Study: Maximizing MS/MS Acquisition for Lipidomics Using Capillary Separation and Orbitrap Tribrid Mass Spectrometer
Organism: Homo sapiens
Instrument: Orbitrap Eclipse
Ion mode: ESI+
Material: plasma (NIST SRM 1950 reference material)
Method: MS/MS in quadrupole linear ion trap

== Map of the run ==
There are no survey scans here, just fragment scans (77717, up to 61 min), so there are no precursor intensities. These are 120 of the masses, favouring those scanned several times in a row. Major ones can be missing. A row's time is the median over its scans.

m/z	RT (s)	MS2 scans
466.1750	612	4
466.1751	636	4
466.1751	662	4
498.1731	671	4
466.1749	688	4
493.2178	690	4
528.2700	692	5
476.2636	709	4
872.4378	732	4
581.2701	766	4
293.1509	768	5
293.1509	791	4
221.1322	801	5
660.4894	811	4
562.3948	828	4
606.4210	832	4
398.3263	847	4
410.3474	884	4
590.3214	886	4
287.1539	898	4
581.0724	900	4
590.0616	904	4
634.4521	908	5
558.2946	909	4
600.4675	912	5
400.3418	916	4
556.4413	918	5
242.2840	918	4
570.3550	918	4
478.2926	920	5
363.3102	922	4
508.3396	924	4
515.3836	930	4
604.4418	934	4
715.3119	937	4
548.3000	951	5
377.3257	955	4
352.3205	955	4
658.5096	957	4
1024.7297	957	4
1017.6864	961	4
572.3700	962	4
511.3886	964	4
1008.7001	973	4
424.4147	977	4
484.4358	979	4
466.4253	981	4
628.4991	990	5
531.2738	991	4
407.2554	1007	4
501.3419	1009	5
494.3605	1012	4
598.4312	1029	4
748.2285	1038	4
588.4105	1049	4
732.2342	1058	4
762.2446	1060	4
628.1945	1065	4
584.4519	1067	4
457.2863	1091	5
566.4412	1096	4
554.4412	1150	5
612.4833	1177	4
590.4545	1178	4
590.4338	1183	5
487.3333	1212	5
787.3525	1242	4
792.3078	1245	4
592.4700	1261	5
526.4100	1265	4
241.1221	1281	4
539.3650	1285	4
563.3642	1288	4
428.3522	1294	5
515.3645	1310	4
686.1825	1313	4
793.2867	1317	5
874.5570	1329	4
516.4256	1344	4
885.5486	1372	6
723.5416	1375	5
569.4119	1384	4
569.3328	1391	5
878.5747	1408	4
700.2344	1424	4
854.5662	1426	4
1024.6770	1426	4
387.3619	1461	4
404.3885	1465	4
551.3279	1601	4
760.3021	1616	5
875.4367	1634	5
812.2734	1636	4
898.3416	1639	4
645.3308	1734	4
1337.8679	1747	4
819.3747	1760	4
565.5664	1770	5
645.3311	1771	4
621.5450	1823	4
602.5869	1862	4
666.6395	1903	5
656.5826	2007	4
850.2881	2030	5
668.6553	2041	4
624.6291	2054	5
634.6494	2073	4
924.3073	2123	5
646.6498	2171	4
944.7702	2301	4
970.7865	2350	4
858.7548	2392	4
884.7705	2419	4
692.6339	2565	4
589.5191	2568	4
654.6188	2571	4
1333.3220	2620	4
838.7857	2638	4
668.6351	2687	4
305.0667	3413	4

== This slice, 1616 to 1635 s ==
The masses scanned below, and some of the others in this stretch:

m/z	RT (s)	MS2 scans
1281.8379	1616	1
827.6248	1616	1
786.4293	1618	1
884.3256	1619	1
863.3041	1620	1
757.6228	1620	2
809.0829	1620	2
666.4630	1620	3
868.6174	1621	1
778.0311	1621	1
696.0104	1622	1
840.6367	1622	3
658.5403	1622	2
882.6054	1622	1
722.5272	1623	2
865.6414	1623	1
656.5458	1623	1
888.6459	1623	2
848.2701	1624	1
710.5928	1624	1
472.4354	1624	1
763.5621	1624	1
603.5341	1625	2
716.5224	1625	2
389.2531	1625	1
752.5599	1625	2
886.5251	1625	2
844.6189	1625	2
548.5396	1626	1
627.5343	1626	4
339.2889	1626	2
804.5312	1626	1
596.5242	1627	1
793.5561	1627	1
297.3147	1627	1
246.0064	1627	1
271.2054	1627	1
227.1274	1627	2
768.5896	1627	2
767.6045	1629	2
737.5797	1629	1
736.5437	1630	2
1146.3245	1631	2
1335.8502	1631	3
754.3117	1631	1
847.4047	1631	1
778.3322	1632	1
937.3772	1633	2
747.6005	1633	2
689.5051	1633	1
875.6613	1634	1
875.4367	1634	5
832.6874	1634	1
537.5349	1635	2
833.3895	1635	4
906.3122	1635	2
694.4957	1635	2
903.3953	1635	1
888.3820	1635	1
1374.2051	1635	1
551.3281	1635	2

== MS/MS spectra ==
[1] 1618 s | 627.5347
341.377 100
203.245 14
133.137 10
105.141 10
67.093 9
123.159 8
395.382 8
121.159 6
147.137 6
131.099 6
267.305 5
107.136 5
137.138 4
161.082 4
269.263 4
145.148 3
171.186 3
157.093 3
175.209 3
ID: Tentative composition C41H71O4+.
Fragment ions: 147.137 C8H19O2+; 341.377 C23H49O+

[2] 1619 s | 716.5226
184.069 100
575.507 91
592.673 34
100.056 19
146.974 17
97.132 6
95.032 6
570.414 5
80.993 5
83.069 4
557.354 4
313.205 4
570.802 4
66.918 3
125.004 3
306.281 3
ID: Ion formula C39H75NO8P+; adduct and structure open.

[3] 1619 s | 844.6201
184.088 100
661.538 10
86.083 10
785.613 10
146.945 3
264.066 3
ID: A weak lead: PC O-40:5, C48H88NO7P, [M+Na]+. Another ion of the same compound would help confirm this.

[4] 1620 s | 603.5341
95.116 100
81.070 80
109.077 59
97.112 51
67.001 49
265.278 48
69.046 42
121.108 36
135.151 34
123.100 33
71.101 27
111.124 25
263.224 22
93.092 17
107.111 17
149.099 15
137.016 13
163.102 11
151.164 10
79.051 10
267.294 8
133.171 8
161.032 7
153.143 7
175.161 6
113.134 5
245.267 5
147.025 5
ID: Ion formula C39H71O4+; adduct and structure open. A better scan would help confirm this.

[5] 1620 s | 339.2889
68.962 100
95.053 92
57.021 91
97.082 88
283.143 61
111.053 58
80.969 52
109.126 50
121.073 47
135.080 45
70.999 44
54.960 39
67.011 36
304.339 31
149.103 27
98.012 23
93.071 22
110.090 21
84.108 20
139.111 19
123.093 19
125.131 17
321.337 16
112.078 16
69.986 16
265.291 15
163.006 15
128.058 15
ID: No confident formula. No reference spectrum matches.

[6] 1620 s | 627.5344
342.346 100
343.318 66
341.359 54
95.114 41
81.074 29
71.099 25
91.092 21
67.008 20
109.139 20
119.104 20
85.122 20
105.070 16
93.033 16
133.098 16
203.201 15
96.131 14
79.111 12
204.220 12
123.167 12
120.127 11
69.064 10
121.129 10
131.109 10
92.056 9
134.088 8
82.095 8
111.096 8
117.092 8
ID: Ion formula C41H71O4+; adduct and structure open. A better scan would help confirm this. Much of the strong signal is not assigned to this ion.

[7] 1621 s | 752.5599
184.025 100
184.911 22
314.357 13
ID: Tentative composition C43H79NO7P+. A better scan would help confirm this.

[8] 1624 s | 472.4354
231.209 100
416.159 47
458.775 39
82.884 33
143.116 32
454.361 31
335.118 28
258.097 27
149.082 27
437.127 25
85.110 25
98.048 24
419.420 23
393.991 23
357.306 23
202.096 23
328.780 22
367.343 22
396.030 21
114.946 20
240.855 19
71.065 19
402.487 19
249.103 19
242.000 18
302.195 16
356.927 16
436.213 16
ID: No confident formula. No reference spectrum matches.

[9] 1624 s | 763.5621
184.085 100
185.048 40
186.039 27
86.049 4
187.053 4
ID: Tentative composition C45H80O7P+. Another ion of the same compound would help confirm this.

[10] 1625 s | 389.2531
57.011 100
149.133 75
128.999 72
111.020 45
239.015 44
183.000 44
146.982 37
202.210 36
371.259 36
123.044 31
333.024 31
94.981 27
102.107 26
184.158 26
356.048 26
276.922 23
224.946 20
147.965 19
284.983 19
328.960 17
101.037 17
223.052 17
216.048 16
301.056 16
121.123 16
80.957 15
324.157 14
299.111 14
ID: No confident formula. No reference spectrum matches.

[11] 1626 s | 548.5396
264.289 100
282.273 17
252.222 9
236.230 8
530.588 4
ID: Tentative composition C36H70NO2+. A better scan would help confirm this. Much of the strong signal is not assigned to this ion.

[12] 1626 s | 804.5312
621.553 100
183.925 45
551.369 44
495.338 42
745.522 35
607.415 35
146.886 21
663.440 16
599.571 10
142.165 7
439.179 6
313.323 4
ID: Tentative composition C44H80KNO7P+. Another ion of the same compound would help confirm this.

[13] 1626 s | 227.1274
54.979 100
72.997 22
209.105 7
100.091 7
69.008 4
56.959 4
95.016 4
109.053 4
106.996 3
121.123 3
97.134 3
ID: Ion formula C12H19O4+; adduct and structure open. A better scan would help confirm this. Much of the strong signal is not assigned to this ion.

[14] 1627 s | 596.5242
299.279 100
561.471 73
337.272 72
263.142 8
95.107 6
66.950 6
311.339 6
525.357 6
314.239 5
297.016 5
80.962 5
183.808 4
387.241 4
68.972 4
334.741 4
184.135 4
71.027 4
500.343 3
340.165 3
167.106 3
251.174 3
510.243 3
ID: Tentative composition C36H70NO5+.

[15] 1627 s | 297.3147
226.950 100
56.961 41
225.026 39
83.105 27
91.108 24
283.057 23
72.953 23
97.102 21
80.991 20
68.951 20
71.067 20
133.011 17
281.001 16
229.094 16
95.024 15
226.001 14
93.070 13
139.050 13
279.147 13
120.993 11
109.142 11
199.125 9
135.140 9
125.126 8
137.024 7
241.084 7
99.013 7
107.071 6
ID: No confident formula. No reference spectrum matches.

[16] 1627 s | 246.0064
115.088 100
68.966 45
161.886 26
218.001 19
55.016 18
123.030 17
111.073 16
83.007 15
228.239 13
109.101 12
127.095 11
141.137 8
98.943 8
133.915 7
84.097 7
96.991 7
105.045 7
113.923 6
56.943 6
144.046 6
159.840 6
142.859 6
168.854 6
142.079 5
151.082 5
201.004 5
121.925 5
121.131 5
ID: No confident formula. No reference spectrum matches.

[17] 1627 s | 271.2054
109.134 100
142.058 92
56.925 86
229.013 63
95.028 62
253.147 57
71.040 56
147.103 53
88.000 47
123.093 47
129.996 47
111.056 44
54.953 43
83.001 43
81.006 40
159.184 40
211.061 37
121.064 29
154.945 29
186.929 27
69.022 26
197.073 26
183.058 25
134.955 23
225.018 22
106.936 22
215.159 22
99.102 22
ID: No confident formula. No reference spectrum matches.

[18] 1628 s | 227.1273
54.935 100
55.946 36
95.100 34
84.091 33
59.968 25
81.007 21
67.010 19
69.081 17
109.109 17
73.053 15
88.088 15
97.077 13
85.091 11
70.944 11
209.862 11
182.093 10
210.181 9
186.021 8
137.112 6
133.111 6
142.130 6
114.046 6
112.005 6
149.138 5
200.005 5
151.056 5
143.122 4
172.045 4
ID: Tentative composition C12H19O4+. A better scan would help confirm this. Much of the strong signal is not assigned to this ion.

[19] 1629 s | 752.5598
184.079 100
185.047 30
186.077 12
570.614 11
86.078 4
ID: Tentative composition C43H79NO7P+. A better scan would help confirm this. Much of the strong signal is not assigned to this ion.

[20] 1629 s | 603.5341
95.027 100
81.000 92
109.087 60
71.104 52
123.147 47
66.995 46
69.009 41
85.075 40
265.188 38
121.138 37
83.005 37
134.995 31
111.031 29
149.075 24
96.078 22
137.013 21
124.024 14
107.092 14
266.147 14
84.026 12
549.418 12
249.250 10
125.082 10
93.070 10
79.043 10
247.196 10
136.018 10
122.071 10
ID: Ion formula C39H71O4+; adduct and structure open. A better scan would help confirm this. Much of the strong signal is not assigned to this ion.

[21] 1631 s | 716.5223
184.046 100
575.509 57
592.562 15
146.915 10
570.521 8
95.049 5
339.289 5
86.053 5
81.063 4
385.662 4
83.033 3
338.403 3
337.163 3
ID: Tentative composition C39H75NO8P+.

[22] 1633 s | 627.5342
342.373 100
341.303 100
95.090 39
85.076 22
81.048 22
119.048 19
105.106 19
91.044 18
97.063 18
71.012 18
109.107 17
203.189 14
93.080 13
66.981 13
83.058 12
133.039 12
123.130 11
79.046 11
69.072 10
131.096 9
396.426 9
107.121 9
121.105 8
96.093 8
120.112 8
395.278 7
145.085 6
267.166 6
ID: Tentative composition C41H71O4+. Much of the strong signal is not assigned to this ion.

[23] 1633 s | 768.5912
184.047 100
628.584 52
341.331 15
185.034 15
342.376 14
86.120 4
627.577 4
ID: Tentative composition C44H83NO7P+. Much of the strong signal is not assigned to this ion.

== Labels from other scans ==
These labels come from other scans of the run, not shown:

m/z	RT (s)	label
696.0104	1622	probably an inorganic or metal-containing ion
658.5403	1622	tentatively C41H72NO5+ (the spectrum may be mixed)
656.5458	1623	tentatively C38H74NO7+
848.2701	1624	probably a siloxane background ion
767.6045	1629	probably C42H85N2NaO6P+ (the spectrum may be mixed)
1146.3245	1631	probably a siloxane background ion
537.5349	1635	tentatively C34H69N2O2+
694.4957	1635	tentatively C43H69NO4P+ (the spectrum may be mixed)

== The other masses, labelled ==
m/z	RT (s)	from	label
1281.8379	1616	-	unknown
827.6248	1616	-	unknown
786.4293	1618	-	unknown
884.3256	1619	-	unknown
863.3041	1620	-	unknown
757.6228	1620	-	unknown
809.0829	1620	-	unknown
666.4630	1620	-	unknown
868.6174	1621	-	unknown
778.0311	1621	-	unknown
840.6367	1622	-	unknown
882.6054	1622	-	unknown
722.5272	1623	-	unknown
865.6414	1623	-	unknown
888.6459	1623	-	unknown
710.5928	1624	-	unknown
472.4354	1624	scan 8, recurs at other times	unknown (perhaps background, or a peak's tail)
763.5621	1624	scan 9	tentatively C45H80O7P+
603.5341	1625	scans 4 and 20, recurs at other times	probably C39H71O4+ (perhaps background, or a peak's tail)
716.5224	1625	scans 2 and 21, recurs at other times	probably C39H75NO8P+ (perhaps background, or a peak's tail)
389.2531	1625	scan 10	unknown
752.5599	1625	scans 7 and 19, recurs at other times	tentatively C43H79NO7P+ (perhaps background, or a peak's tail)
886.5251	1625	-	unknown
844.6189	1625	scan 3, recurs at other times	tentatively PC O-40:5, C48H88NO7P [M+Na]+ (perhaps background, or a peak's tail)
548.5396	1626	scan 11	tentatively C36H70NO2+ (the spectrum may be mixed)
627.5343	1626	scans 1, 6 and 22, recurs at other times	tentatively C41H71O4+ (perhaps background, or a peak's tail)
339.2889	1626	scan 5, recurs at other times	unknown (perhaps background, or a peak's tail)
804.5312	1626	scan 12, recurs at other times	tentatively C44H80KNO7P+ (perhaps background, or a peak's tail)
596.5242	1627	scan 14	tentatively C36H70NO5+
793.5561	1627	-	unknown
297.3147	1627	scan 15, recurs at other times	unknown (perhaps background, or a peak's tail)
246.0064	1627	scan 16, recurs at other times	unknown (perhaps background, or a peak's tail)
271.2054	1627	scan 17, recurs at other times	unknown (perhaps background, or a peak's tail)
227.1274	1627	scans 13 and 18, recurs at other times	probably C12H19O4+ (the spectrum may be mixed) (perhaps background, or a peak's tail)
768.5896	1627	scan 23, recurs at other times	tentatively C44H83NO7P+ (the spectrum may be mixed) (perhaps background, or a peak's tail)
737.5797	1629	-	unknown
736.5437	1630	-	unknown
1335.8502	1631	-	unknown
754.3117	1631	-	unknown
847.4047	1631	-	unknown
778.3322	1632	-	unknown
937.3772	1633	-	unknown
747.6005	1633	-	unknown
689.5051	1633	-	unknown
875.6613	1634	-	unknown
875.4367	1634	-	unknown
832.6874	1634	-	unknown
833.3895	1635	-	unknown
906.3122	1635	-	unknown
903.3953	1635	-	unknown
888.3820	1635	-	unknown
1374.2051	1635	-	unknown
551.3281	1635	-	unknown